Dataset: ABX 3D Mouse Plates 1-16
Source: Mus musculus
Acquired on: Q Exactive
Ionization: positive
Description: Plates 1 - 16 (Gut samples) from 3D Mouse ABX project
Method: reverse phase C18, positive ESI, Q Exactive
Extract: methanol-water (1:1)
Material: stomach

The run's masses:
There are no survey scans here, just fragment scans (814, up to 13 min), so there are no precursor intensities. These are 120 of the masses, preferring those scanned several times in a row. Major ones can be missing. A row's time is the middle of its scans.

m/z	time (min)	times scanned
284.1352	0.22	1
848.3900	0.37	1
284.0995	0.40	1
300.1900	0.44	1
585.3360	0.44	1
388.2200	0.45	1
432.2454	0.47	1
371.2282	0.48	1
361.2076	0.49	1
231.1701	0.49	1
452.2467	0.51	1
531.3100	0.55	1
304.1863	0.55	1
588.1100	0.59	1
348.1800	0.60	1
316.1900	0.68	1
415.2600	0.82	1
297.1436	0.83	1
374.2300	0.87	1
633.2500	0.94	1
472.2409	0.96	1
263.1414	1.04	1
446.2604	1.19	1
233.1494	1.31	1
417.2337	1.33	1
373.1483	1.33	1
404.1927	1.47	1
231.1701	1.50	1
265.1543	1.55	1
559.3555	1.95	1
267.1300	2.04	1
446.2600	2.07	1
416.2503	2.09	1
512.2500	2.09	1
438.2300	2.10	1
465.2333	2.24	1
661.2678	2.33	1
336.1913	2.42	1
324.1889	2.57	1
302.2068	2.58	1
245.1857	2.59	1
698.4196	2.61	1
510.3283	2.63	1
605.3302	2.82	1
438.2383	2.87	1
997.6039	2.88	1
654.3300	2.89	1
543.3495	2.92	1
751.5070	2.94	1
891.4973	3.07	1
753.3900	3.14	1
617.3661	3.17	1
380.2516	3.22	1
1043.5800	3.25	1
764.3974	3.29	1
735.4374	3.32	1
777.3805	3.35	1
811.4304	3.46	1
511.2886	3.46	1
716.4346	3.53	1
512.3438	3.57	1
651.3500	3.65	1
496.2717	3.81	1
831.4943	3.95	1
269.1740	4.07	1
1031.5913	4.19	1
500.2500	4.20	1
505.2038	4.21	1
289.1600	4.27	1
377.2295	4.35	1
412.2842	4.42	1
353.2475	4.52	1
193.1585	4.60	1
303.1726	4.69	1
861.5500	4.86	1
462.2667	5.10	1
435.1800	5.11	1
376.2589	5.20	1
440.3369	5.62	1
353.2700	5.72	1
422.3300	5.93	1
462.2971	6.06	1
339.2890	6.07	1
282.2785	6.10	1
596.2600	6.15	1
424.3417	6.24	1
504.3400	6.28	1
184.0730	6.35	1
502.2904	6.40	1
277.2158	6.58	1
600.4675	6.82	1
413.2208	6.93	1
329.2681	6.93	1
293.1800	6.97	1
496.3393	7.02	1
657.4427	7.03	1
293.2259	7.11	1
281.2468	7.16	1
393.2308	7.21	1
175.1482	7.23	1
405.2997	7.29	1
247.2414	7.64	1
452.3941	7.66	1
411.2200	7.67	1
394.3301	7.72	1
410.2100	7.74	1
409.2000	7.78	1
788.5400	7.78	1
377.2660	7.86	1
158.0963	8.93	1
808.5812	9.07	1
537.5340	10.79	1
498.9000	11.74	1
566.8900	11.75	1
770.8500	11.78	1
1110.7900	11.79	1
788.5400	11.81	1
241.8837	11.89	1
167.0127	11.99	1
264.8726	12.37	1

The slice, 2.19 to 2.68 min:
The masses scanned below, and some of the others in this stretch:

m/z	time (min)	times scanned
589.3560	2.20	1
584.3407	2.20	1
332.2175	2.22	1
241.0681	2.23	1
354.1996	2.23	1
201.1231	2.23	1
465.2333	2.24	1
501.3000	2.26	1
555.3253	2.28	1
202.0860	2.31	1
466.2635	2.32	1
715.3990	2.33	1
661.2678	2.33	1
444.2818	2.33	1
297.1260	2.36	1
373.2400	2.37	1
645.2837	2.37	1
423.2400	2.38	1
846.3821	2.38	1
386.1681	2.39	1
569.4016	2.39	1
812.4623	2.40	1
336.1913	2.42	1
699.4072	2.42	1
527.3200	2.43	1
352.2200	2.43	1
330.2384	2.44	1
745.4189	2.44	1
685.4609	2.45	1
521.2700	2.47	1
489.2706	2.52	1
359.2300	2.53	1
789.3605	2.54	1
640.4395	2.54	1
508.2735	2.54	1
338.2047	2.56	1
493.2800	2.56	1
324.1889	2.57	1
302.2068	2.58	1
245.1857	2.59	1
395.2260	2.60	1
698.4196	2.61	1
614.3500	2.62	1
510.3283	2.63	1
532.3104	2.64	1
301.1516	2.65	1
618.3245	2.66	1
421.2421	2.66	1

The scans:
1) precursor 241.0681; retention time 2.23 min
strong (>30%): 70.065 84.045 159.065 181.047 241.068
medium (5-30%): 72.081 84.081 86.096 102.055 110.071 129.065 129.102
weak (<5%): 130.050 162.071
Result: Precursor loses C2H4O2 to 181.047. Small ions: 159.065 C7H11O4+, 110.071 C5H8N3+, 102.055 C4H8NO2+, 84.045 C4H6NO+, 70.065 C4H8N+. Commonly read as 84.045 (glutamate or glutamine fragment), 70.065 (proline immonium), though other structures fit.

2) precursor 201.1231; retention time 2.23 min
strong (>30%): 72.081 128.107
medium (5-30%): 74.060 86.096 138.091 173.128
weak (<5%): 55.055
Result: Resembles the [M+H]+ spectrum of ValylIsoleucine (CCC(C)C(NC(=O)C(N)C(C)C)C(=O)O, m/z 231.1703); the precursor differs by -C2H6. Formula C9H16N2O3, [M+H]+. The link is tentative.

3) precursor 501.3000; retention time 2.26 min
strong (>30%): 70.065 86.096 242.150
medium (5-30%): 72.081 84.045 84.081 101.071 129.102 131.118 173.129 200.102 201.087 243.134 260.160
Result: Small ions: 86.096 C5H12N+, 84.081 C5H10N+, 84.045 C4H6NO+, 72.081 C4H10N+, 70.065 C4H8N+. Commonly read as 86.096 (leucine or isoleucine immonium), 84.081 (lysine or pipecolate immonium), 84.045 (glutamate or glutamine fragment), though other structures fit.

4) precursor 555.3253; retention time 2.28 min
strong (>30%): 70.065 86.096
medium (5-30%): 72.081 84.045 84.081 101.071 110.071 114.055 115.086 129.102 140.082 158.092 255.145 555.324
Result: Small ions: 110.071 C5H8N3+, 86.096 C5H12N+, 84.081 C5H10N+, 72.081 C4H10N+, 70.065 C4H8N+. Commonly read as 86.096 (leucine or isoleucine immonium), 84.081 (lysine or pipecolate immonium), 70.065 (proline immonium), though other structures fit.

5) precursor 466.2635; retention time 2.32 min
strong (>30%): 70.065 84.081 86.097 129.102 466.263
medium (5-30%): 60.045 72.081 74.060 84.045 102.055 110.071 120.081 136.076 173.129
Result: Best ion formula, uncertain: C20H37N5NaO6+. This ion alone may not settle the call.

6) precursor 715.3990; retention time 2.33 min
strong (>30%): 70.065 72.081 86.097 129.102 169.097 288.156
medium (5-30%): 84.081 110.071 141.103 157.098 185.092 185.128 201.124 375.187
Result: Best ion formula, uncertain: C31H55N8O11+.
Candidates for C31H54N8O11 [M+H]+, with the chance of each: 0.12 CC(C)CC(N)C(=O)NC(C)C(=O)NCC(=O)NC(C(=O)NC(CO)C(=O)N1CCCC1C(=O)NC(C)C(=O)NC(C(=O)O)C(C)O)C(C)C (in silico); 0.88 other

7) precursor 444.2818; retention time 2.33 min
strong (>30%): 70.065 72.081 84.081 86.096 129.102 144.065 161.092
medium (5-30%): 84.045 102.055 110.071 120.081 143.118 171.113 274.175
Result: Assigned product ions: 161.092 C6H13N2O3+, 144.065 C6H10NO3+, 86.096 C5H12N+, 84.081 C5H10N+, 72.081 C4H10N+, 70.065 C4H8N+. Ion C20H38N5O6+, likely [M+H]+ of C20H37N5O6; structure open.

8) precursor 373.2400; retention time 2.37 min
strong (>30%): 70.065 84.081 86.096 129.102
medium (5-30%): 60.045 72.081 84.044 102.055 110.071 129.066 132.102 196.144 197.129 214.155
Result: Small ions: 132.102 C6H14NO2+, 86.096 C5H12N+, 84.081 C5H10N+, 84.044 C4H6NO+, 70.065 C4H8N+. Commonly read as 86.096 (leucine or isoleucine immonium), 84.081 (lysine or pipecolate immonium), 84.044 (glutamate or glutamine fragment), though other structures fit.

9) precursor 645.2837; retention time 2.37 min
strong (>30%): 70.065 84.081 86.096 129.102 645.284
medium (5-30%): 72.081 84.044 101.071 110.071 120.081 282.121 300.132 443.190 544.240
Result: Ion C28H42N6NaO10+, likely [M+Na]+ of C28H42N6O10; structure open. This ion alone may not settle the call.

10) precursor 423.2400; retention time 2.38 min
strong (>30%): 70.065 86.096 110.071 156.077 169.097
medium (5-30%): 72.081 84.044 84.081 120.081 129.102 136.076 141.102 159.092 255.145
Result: Small ions: 169.097 C8H13N2O2+, 156.077 C6H10N3O2+, 110.071 C5H8N3+, 86.096 C5H12N+, 70.065 C4H8N+. Commonly read as 110.071 (histidine immonium), 86.096 (leucine or isoleucine immonium), 70.065 (proline immonium), though other structures fit.

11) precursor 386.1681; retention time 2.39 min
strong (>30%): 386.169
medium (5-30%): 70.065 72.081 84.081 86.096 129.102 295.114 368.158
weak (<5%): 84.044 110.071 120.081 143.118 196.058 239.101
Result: Ion C18H25N3NaO5+, likely [M+Na]+ of C18H25N3O5; structure open. This ion alone may not settle the call.

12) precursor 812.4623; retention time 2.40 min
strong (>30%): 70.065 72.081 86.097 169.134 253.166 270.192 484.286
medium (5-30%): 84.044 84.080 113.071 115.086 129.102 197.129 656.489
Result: Small ions: 169.134 C9H17N2O+, 86.097 C5H12N+, 84.080 C5H10N+, 72.081 C4H10N+, 70.065 C4H8N+. Commonly read as 86.097 (leucine or isoleucine immonium), 70.065 (proline immonium), though other structures fit.

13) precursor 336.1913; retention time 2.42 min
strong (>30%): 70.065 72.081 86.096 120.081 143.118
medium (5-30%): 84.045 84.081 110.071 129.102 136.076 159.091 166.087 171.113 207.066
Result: Assigned product ions: 143.118 C7H15N2O+, 72.081 C4H10N+, 70.065 C4H8N+. Ion C17H26N3O4+, likely [M+H]+ of C17H25N3O4; structure open. Class: Polypeptides.
Candidates for C17H25N3O4 [M+H]+, with the chance of each: 0.08 Gly-Leu-Phe, CC(C)CC(NC(=O)CN)C(=O)NC(Cc1ccccc1)C(=O)O; 0.06 Ala-Val-Phe, CC(N)C(=O)NC(C(=O)NC(Cc1ccccc1)C(=O)O)C(C)C; 0.04 Val-Ala-Phe, CC(NC(=O)C(N)C(C)C)C(=O)NC(Cc1ccccc1)C(=O)O; 0.82 other

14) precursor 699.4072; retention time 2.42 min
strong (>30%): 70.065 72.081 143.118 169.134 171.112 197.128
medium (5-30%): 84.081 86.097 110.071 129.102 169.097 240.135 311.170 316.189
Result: Ion C36H55N6O8+, likely [2M+H]+ of C18H27N3O4; structure open. This ion alone may not settle the call.

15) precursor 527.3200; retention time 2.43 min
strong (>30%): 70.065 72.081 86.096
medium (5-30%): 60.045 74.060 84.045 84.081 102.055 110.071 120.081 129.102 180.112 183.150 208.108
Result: Ion C24H43N6O7+, likely [M+H]+ of C24H42N6O7; structure open. This scan alone may not settle the call.

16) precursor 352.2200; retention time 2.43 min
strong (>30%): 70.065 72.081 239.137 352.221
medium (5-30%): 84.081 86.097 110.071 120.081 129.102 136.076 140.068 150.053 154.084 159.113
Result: Fragment formulas: 239.137 C10H20N2NaO3+, 136.076 C8H10NO+, 120.081 C8H10N+, 86.097 C5H12N+, 72.081 C4H10N+, 70.065 C4H8N+. Ion C16H31N3NaO4+, likely [M+Na]+ of C16H31N3O4; structure open.
Candidates for C16H31N3O4 [M+Na]+, with the chance of each: 0.10 Val-Val-Ile, CCC(C)C(NC(=O)C(NC(=O)C(N)C(C)C)C(C)C)C(=O)O; 0.03 Val-Val-Leu, CC(C)CC(NC(=O)C(NC(=O)C(N)C(C)C)C(C)C)C(=O)O; 0.87 other

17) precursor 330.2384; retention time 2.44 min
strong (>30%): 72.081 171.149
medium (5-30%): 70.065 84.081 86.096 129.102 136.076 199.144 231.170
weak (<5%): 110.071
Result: Appears at about the same time as scan 16, and together they fit one molecule, C16H31N3O4, as [M+Na]+ there and [M+H]+ here. That would make the ion C16H32N3O4+.
Candidates for C16H31N3O4 [M+H]+, with the chance of each: 0.11 Val-Val-Ile, CCC(C)C(NC(=O)C(NC(=O)C(N)C(C)C)C(C)C)C(=O)O; 0.89 other

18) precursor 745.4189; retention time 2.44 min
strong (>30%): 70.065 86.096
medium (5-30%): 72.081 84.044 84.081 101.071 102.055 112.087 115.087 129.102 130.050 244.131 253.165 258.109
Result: Best ion formula, uncertain: C31H57N10O11+.

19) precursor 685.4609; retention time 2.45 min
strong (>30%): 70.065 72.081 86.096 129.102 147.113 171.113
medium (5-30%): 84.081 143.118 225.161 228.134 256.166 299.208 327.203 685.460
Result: Assigned product ions: 86.096 C5H12N+, 72.081 C4H10N+, 70.065 C4H8N+. Ion C32H61N8O8+, likely [M+H]+ of C32H60N8O8; structure open.

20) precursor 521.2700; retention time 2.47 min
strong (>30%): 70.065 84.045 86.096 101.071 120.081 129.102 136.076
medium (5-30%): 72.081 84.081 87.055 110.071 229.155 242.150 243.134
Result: Small ions: 120.081 C8H10N+, 101.071 C4H9N2O+, 86.096 C5H12N+, 84.045 C4H6NO+, 70.065 C4H8N+. Commonly read as 120.081 (phenylalanine immonium), 86.096 (leucine or isoleucine immonium), 84.045 (glutamate or glutamine fragment), though other structures fit.

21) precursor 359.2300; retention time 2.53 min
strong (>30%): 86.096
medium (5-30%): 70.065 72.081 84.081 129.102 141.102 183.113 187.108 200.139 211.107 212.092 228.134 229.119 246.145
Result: Peaks explained: 246.145 C10H20N3O4+, 229.119 C10H17N2O4+, 228.134 C10H18N3O3+, 200.139 C9H18N3O2+, 86.096 C5H12N+, 70.065 C4H8N+. [M+H]+ of C16H30N4O5; a weak lead is Leu-Asn-Ile, CCC(C)C(NC(=O)C(CC(N)=O)NC(=O)C(N)CC(C)C)C(=O)O or something close to it.
Candidates for C16H30N4O5 [M+H]+, with the chance of each: 0.17 Leu-Asn-Ile, CCC(C)C(NC(=O)C(CC(N)=O)NC(=O)C(N)CC(C)C)C(=O)O; 0.12 Ile-Asn-Ile, CCC(C)C(N)C(=O)NC(CC(N)=O)C(=O)NC(C(=O)O)C(C)CC; 0.07 Ile-Asn-Leu, CCC(C)C(N)C(=O)NC(CC(N)=O)C(=O)NC(CC(C)C)C(=O)O; 0.06 Leu-Asn-Leu, CC(C)CC(N)C(=O)NC(CC(N)=O)C(=O)NC(CC(C)C)C(=O)O; 0.58 other

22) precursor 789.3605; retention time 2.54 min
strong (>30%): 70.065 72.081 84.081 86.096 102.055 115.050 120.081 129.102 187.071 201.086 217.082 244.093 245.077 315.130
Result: Assigned product ions: 245.077 C9H13N2O6+, 86.096 C5H12N+, 72.081 C4H10N+, 70.065 C4H8N+. Composition C32H53N8O15+; not identified further.

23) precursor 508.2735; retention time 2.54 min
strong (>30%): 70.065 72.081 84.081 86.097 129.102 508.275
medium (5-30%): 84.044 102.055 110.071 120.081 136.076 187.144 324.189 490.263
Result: Best ion formula, uncertain: C22H39N5NaO7+. This ion alone may not settle the call.

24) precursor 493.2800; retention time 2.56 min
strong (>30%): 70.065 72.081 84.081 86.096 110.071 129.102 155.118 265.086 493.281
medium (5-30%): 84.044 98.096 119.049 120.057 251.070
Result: Best ion formula, uncertain: C28H37N4O4+.
Candidates for C28H36N4O4 [M+H]+, with the chance of each: 0.21 O=C1C2c3cc(ccc3OC2c2ccc(O)cc2)C2CC(O)=NCCCN1CCCCNCCCN2; 0.79 other

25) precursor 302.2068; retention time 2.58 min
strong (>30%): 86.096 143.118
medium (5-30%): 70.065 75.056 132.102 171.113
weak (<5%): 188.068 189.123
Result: Ion C14H28N3O4+, likely [M+H]+ of C14H27N3O4; structure open.
Candidates for C14H27N3O4 [M+H]+, with the chance of each: 0.17 Gly-Ile-Ile, CCC(C)C(NC(=O)C(NC(=O)CN)C(C)CC)C(=O)O; 0.05 Gly-Leu-Ile, CCC(C)C(NC(=O)C(CC(C)C)NC(=O)CN)C(=O)O; 0.04 Gly-Ile-Leu, CCC(C)C(NC(=O)CN)C(=O)NC(CC(C)C)C(=O)O; 0.74 other

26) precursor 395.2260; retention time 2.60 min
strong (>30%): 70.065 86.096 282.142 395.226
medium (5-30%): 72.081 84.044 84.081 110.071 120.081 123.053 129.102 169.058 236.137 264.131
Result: Best ion formula, uncertain: C17H32N4NaO5+.

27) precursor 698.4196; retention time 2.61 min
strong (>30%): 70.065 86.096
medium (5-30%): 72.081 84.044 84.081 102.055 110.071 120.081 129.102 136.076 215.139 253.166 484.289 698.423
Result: Ion C31H56N9O9+, likely [M+H]+ of C31H55N9O9; structure open. This scan alone may not settle the call.

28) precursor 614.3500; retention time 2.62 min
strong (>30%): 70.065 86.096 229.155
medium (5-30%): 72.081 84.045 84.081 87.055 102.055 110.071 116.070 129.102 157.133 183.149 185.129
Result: Assigned product ions: 229.155 C11H21N2O3+, 86.096 C5H12N+, 70.065 C4H8N+. Composition C27H48N7O9+; not identified further. Class: Polypeptides.

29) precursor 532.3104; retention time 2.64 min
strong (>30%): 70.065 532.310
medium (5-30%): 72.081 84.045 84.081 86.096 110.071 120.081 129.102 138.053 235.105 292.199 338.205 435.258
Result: Ion C25H43N5NaO6+, likely [M+Na]+ of C25H43N5O6; structure open.

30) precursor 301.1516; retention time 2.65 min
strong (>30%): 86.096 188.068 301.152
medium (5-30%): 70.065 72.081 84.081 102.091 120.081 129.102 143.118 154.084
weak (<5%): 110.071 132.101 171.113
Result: Ion C15H22N2NaO3+, likely [M+Na]+ of C15H22N2O3; structure open. Class: Carboxylic acids and derivatives.
Candidates for C15H22N2O3 [M+Na]+, with the chance of each: 0.06 H-Leu-Phe-OH, CC(C)CC(N)C(=O)NC(Cc1ccccc1)C(=O)O; 0.05 H-Ile-Phe, CCC(C)C(N)C(=O)NC(Cc1ccccc1)C(=O)O; 0.05 Phenylalanylisoleucine, CCC(C)C(NC(=O)C(N)Cc1ccccc1)C(=O)O; 0.03 H-Phe-Leu-OH, CC(C)CC(NC(=O)C(N)Cc1ccccc1)C(=O)O; 0.81 other

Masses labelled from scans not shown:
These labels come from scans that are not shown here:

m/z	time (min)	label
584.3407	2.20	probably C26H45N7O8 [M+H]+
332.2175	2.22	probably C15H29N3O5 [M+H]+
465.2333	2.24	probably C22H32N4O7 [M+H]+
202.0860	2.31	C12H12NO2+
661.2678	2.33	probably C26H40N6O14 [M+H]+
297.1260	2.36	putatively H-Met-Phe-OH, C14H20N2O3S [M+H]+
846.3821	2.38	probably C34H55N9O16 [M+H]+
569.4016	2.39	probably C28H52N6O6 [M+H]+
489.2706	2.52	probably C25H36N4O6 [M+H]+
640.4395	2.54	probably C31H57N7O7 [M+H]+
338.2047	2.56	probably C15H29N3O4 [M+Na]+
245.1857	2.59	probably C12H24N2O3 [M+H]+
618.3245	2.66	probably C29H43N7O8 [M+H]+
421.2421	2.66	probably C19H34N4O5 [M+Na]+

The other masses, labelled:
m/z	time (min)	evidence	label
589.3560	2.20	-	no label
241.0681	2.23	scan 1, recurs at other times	no label (perhaps background, or a peak's tail)
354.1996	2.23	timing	probably [M+Na]+ of the molecule that gives 332.2175 (C15H29N3O5)
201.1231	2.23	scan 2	probably C9H16N2O3 [M+H]+
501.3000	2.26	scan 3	no label
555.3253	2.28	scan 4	no label
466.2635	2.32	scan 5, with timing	probably [M+Na]+ of the molecule that gives 444.2818 (C20H37N5O6)
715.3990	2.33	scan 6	tentatively C31H55N8O11+
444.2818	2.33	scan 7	probably C20H37N5O6 [M+H]+
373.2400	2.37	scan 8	no label
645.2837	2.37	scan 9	probably C28H42N6O10 [M+Na]+
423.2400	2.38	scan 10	no label
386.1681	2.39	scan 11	probably C18H25N3O5 [M+Na]+
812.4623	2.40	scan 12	no label
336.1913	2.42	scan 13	probably C17H25N3O4 [M+H]+
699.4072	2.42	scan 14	probably C18H27N3O4 [2M+H]+
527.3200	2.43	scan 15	probably C24H42N6O7 [M+H]+
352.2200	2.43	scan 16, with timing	probably [M+Na]+ of the molecule that gives 330.2384 (C16H31N3O4)
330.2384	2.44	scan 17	probably C16H31N3O4 [M+H]+
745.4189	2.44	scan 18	tentatively C31H57N10O11+
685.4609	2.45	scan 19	probably C32H60N8O8 [M+H]+
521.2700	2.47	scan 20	no label
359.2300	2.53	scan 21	tentatively Leu-Asn-Ile or an isomer, C16H30N4O5 [M+H]+
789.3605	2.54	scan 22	C32H53N8O15+
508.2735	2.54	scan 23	tentatively C22H39N5NaO7+
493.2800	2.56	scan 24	tentatively C28H37N4O4+
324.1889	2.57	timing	probably [M+Na]+ of the molecule that gives 302.2068 (C14H27N3O4)
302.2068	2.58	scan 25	probably C14H27N3O4 [M+H]+
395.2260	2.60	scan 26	tentatively C17H32N4NaO5+
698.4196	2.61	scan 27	probably C31H55N9O9 [M+H]+
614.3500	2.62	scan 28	C27H48N7O9+
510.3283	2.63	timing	probably [M+H]+ of the molecule that gives 532.3104 (C25H43N5O6)
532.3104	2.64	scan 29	probably C25H43N5O6 [M+Na]+
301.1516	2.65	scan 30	probably C15H22N2O3 [M+Na]+

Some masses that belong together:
- At 2.22 min, 2 masses probably come from one molecule, C15H29N3O5: 332.2175 [M+H]+ and 354.1996 [M+Na]+.
- At 2.33 min, 2 masses probably come from one molecule, C20H37N5O6: 444.2818 [M+H]+ and 466.2635 [M+Na]+.
- At 2.44 min, 2 masses probably come from one molecule, C16H31N3O4: 330.2384 [M+H]+ and 352.2200 [M+Na]+.
- At 2.58 min, 2 masses probably come from one molecule, C14H27N3O4: 302.2068 [M+H]+ and 324.1889 [M+Na]+.
- At 2.64 min, 2 masses probably come from one molecule, C25H43N5O6: 532.3104 [M+Na]+ and 510.3283 [M+H]+.